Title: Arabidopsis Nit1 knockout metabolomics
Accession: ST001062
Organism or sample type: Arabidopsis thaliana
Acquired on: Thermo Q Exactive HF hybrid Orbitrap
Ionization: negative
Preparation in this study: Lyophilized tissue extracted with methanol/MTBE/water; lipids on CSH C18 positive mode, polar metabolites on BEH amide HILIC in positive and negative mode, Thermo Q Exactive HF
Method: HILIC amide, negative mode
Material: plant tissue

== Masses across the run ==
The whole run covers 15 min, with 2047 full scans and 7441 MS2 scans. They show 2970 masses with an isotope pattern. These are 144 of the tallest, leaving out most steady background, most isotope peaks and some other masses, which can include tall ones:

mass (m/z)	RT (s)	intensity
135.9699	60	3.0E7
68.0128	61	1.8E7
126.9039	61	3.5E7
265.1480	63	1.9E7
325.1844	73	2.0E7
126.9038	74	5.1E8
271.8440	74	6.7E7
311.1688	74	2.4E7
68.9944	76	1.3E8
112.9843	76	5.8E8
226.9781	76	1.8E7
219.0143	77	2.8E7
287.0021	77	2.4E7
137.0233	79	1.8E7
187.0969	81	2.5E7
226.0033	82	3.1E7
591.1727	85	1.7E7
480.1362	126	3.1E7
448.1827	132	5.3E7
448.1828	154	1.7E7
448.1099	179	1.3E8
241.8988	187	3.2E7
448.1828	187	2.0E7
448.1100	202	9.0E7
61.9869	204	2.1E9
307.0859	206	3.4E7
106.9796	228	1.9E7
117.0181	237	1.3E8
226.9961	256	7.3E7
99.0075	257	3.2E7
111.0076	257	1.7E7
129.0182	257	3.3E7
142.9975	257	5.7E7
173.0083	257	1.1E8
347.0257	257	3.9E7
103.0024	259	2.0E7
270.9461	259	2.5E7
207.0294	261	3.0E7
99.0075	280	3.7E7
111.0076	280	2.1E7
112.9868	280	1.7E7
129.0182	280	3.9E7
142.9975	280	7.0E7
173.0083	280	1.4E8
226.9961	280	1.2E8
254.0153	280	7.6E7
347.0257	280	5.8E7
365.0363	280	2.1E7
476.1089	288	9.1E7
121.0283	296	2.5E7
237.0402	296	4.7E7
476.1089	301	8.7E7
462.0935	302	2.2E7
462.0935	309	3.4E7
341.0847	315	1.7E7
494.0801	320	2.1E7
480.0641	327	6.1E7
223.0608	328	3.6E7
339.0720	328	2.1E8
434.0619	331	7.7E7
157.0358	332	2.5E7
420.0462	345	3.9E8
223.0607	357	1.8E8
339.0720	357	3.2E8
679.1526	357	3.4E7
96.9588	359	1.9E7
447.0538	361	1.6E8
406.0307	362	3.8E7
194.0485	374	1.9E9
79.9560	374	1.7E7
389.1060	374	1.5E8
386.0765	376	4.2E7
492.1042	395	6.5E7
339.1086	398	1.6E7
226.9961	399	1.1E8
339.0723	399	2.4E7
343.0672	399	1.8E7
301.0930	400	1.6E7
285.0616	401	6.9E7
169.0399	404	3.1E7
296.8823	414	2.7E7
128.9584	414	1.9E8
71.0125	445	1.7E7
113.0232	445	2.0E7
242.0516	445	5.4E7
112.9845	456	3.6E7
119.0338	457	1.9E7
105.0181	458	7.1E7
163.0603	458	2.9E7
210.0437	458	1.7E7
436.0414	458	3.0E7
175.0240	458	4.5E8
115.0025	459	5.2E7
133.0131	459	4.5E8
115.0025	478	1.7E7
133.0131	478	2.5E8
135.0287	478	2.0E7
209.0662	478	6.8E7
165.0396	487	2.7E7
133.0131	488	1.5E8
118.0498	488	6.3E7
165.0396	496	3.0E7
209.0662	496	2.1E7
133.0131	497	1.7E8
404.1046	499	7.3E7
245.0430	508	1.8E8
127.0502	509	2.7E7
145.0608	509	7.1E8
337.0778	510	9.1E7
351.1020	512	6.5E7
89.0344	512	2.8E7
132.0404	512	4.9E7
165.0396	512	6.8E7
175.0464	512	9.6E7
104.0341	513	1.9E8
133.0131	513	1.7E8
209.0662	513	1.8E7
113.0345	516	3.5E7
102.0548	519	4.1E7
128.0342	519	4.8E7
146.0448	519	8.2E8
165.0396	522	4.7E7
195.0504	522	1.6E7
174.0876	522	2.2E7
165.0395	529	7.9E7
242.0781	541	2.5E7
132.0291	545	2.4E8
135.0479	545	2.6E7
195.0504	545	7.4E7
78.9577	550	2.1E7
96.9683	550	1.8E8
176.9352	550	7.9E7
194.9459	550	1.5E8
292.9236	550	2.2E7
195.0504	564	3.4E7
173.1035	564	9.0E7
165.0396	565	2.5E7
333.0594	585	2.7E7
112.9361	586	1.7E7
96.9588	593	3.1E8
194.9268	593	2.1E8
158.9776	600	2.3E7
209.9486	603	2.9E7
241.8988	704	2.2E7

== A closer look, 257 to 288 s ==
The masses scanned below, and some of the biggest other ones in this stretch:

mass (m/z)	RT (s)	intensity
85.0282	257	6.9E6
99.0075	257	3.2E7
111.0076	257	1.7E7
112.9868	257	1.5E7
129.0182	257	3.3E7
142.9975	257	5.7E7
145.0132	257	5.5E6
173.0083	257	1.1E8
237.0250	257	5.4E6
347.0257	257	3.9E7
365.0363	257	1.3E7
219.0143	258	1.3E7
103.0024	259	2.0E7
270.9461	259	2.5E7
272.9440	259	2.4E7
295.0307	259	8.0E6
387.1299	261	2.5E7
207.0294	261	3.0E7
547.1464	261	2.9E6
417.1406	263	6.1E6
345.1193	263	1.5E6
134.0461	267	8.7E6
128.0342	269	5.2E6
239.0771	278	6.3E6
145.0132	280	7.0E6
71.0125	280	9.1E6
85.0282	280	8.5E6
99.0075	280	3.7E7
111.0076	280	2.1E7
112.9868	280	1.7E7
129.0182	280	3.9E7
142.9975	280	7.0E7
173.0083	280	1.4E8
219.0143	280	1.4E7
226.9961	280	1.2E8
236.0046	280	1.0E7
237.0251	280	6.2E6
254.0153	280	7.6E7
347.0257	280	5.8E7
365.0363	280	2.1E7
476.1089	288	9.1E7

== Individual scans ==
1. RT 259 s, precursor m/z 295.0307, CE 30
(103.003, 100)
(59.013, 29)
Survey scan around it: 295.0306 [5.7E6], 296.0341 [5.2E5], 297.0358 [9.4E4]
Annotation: Tentative composition C9H11O11-. A better scan would help confirm this. (p = 0.86).
Fragment ions: 59.013 C2H3O2-; 103.003 C3H3O4-
Candidates for C9H12O11 [M-H]-, with the chance of each: O=C1OC(O)(CO)C(=O)OC(O)(CO)C(=O)OC1CO 19%; O=COC1OC(OC(C(=O)O)C(=O)O)C(O)C(O)C1O 6%; not listed 75%

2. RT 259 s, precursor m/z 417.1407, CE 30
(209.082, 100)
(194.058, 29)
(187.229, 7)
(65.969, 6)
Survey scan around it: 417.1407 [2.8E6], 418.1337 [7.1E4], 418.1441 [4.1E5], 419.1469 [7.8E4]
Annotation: [M+HCOO]- of C17H24O9; a weak lead is Syringin, COc1cc(C=CCO)cc(OC)c1OC1OC(CO)C(O)C(O)C1O or something close to it. A better scan would help confirm this. (p = 0.56).
Fragment ions: 209.082 C11H13O4-
Candidates for C17H24O9 [M+HCOO]-, with the chance of each: Syringin, COc1cc(C=CCO)cc(OC)c1OC1OC(CO)C(O)C(O)C1O 27%; COc1cc(C=CCO)c(OC)c(OC2OC(CO)C(O)C(O)C2O)c1 3%; not listed 70%

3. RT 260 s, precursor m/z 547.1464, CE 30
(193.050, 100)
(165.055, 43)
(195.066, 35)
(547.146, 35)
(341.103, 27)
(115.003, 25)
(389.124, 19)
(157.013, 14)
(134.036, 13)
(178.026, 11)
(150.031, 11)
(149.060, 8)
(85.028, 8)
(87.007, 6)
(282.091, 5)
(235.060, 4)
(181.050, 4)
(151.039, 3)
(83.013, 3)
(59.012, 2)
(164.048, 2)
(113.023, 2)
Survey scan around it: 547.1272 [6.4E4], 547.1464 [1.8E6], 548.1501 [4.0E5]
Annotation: Ion C26H27O13-, likely [M-H]- of C26H28O13; structure open. (p = 0.95).
Fragment ions: 85.028 C4H5O2-; 87.007 C3H3O3-; 115.003 C4H3O4-; 149.060 C9H9O2-; 157.013 C6H5O5-; 165.055 C9H9O3-; 193.050 C10H9O4-; 195.066 C10H11O4-; 547.146 precursor

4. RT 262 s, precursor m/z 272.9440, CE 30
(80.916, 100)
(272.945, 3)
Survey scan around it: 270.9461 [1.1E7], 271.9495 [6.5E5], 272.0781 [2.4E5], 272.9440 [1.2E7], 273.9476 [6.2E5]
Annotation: Likely inorganic or metal-containing ion. A better scan would help confirm this. (p = 0.78)

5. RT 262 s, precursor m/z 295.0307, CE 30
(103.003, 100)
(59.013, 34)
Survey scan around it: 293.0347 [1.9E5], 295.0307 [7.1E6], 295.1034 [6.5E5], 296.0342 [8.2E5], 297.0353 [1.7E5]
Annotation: Tentative composition C9H11O11-. (p = 0.67).
Fragment ions: 59.013 C2H3O2-; 103.003 C3H3O4-
Candidates for C9H12O11 [M-H]-, with the chance of each: O=C1OC(O)(CO)C(=O)OC(O)(CO)C(=O)OC1CO 7%; O=COC1OC(OC(C(=O)O)C(=O)O)C(O)C(O)C1O 7%; not listed 86%

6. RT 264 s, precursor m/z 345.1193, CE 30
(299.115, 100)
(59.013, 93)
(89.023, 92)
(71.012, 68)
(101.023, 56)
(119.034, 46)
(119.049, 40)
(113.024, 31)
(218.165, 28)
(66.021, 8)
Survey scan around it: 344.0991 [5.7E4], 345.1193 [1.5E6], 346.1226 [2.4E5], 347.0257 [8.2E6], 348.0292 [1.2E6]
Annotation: The ion is C15H21O9-. (p = 1.00). Class: Organooxygen compounds.
Fragment ions: 59.013 C2H3O2-; 71.012 C3H3O2-; 89.023 C3H5O3-; 101.023 C4H5O3-; 113.024 C5H5O3-; 119.034 C4H7O4-; 119.049 C8H7O-

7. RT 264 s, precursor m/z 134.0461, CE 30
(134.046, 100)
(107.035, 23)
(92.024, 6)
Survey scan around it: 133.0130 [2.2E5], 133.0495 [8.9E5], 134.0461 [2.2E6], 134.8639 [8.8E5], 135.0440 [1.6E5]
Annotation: Ion C5H4N5-, likely [M-H]- of C5H5N5; structure open. A better scan would help confirm this. (p = 0.92).
Fragment ions: 92.024 C4H2N3- (loss of CH2N2); 107.035 C4H3N4- (loss of HCN); 134.046 precursor
Candidates for C5H5N5 [M-H]-, with the chance of each: Adenine, Nc1nc[nH]c2ncnc1-2 26%; 1H-Pyrazolo[3,4-d]pyrimidin-4-amine, Nc1ncnc2[nH]ncc12 6%; not listed 68%

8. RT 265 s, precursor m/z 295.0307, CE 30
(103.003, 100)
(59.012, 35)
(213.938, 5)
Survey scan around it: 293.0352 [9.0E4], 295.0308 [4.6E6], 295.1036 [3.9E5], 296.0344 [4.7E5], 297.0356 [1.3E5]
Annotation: Tentative composition C9H11O11-. A better scan would help confirm this. (p = 0.88).
Fragment ions: 59.012 C2H3O2-; 103.003 C3H3O4-
Candidates for C9H12O11 [M-H]-, with the chance of each: O=C1OC(O)(CO)C(=O)OC(O)(CO)C(=O)OC1CO 10%; O=COC1OC(OC(C(=O)O)C(=O)O)C(O)C(O)C1O 5%; not listed 85%

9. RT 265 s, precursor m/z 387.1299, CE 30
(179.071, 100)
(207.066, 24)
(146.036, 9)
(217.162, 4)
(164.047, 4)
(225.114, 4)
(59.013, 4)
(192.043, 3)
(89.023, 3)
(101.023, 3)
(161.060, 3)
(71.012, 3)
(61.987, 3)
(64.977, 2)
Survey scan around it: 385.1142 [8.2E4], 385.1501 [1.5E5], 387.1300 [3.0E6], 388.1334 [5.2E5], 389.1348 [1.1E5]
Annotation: Ion C17H23O10-, likely [M-H]- of C17H24O10; structure open. (p = 0.87).
Fragment ions: 179.071 C10H11O3-

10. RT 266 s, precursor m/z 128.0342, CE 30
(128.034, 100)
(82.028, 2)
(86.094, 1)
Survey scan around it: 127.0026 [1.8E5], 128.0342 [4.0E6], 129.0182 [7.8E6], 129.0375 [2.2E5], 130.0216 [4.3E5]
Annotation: Tentative composition C5H6NO3-. A better scan would help confirm this. (p = 0.90).
Fragment ions: 82.028 C4H4NO- (loss of CH2O2); 128.034 precursor

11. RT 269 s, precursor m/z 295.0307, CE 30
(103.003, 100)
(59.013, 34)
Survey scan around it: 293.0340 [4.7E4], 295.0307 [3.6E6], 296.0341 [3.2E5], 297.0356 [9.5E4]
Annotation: Tentative composition C9H11O11-. A better scan would help confirm this. (p = 0.88).
Fragment ions: 59.013 C2H3O2-; 103.003 C3H3O4-
Candidates for C9H12O11 [M-H]-, with the chance of each: O=C1OC(O)(CO)C(=O)OC(O)(CO)C(=O)OC1CO 10%; O=COC1OC(OC(C(=O)O)C(=O)O)C(O)C(O)C1O 5%; not listed 85%

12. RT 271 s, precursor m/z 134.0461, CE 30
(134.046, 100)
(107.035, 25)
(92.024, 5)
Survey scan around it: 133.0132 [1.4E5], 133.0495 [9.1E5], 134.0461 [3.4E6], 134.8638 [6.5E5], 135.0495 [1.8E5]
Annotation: Ion C5H4N5-, likely [M-H]- of C5H5N5; structure open. A better scan would help confirm this. (p = 0.92).
Fragment ions: 92.024 C4H2N3- (loss of CH2N2); 107.035 C4H3N4- (loss of HCN); 134.046 precursor
Candidates for C5H5N5 [M-H]-, with the chance of each: Adenine, Nc1nc[nH]c2ncnc1-2 29%; 1H-Pyrazolo[3,4-d]pyrimidin-4-amine, Nc1ncnc2[nH]ncc12 6%; not listed 65%

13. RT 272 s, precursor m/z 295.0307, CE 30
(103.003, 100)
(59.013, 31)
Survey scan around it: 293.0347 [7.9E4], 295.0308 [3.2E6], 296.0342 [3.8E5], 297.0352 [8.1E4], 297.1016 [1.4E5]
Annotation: Tentative composition C9H11O11-. A better scan would help confirm this. (p = 0.83).
Fragment ions: 59.013 C2H3O2-; 103.003 C3H3O4-
Candidates for C9H12O11 [M-H]-, with the chance of each: O=COC1OC(OC(C(=O)O)C(=O)O)C(O)C(O)C1O 17%; O=C1OC(O)(CO)C(=O)OC(O)(CO)C(=O)OC1CO 7%; not listed 76%

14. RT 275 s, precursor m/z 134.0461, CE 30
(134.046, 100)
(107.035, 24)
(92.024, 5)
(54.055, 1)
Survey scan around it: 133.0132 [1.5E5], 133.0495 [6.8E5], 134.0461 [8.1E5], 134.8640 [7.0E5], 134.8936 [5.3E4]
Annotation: Ion C5H4N5-, likely [M-H]- of C5H5N5; structure open. (p = 0.99).
Fragment ions: 92.024 C4H2N3- (loss of CH2N2); 107.035 C4H3N4- (loss of HCN); 134.046 precursor
Candidates for C5H5N5 [M-H]-, with the chance of each: Adenine, Nc1nc[nH]c2ncnc1-2 32%; 1H-Pyrazolo[3,4-d]pyrimidin-4-amine, Nc1ncnc2[nH]ncc12 8%; not listed 60%

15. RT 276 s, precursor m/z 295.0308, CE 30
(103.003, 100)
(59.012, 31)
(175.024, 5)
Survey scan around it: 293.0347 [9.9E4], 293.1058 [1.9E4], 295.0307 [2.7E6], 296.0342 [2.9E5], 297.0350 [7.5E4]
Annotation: Tentative composition C9H11O11-. A better scan would help confirm this. (p = 0.83).
Fragment ions: 59.012 C2H3O2-; 103.003 C3H3O4-; 175.024 C6H7O6-
Candidates for C9H12O11 [M-H]-, with the chance of each: O=COC1OC(OC(C(=O)O)C(=O)O)C(O)C(O)C1O 17%; O=C1OC(O)(CO)C(=O)OC(O)(CO)C(=O)OC1CO 7%; not listed 76%

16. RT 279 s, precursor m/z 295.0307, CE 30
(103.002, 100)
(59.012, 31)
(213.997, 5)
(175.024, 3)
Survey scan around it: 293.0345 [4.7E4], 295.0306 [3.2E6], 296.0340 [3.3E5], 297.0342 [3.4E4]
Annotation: Tentative composition C9H11O11-. (p = 0.76).
Fragment ions: 59.012 C2H3O2-; 103.002 C3H3O4-
Candidates for C9H12O11 [M-H]-, with the chance of each: O=COC1OC(OC(C(=O)O)C(=O)O)C(O)C(O)C1O 7%; O=C1OC(O)(CO)C(=O)OC(O)(CO)C(=O)OC1CO 7%; not listed 86%

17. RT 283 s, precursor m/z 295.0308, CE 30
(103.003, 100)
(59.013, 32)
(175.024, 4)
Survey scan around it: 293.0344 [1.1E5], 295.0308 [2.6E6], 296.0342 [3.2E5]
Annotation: Tentative composition C9H11O11-. A better scan would help confirm this. (p = 0.75).
Fragment ions: 59.013 C2H3O2-; 103.003 C3H3O4-

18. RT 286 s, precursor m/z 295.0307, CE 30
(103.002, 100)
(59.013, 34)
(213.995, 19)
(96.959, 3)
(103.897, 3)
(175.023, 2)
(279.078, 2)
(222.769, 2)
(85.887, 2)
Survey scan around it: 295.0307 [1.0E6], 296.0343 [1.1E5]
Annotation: Tentative composition C9H11O11-. A better scan would help confirm this. (p = 0.75).
Fragment ions: 59.013 C2H3O2-; 103.002 C3H3O4-

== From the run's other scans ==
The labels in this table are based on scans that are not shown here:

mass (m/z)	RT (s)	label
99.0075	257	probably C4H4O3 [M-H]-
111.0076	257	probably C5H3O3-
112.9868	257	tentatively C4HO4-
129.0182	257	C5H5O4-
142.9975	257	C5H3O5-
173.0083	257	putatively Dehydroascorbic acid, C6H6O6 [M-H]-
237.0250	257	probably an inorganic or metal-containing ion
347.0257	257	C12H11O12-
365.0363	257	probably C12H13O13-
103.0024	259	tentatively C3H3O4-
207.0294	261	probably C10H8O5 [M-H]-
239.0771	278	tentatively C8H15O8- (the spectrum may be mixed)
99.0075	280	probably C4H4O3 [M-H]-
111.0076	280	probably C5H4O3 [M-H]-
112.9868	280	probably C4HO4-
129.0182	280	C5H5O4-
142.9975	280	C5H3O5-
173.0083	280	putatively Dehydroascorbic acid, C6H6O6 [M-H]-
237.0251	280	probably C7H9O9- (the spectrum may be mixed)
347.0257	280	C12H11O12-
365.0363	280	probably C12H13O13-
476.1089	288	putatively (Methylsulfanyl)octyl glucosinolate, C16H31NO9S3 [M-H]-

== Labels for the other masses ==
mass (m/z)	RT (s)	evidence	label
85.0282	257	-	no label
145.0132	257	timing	probably [M+HCOO]- of the molecule that gives 99.0075 (C4H4O3)
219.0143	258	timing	probably [M+HCOO]- of the molecule that gives 173.0083 (putatively Dehydroascorbic acid)
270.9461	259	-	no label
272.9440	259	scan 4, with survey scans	probably an isotope peak of 270.9461
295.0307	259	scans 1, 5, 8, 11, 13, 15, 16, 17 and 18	tentatively C9H11O11-
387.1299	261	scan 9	probably C17H24O10 [M-H]-
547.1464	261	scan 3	probably C26H28O13 [M-H]-
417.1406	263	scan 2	tentatively Syringin or an isomer, C17H24O9 [M+HCOO]-
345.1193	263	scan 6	C15H21O9-
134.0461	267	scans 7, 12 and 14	probably C5H5N5 [M-H]-
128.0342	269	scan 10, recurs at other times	tentatively C5H6NO3- (perhaps background, or a peak's tail)
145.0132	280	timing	probably [M+HCOO]- of the molecule that gives 99.0075 (C4H4O3)
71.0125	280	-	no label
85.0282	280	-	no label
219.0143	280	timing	probably [M+HCOO]- of the molecule that gives 173.0083 (putatively Dehydroascorbic acid)
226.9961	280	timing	probably [M+Cl]- of the molecule that gives 237.0251 (C6H8O7)
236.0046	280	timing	probably [M+NO3]- of the molecule that gives 173.0083 (putatively Dehydroascorbic acid)
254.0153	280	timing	probably [M+NO3]- of the molecule that gives 237.0251 (C6H8O7)

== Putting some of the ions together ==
- At 257 s, 2 masses probably come from one molecule, putatively Dehydroascorbic acid (C6H6O6): 173.0083 [M-H]- and 219.0143 [M+HCOO]-.
- At 257 s, 2 masses probably come from one molecule, C4H4O3: 99.0075 [M-H]- and 145.0132 [M+HCOO]-.
- At 280 s, 3 masses probably come from one molecule, putatively Dehydroascorbic acid (C6H6O6): 173.0083 [M-H]-, 219.0143 [M+HCOO]- and 236.0046 [M+NO3]-.
- At 280 s, 2 masses probably come from one molecule, C4H4O3: 99.0075 [M-H]- and 145.0132 [M+HCOO]-.
- At 280 s, 3 masses probably come from one molecule, C6H8O7: 237.0251 [M+HCOO]-, 226.9961 [M+Cl]- and 254.0153 [M+NO3]-.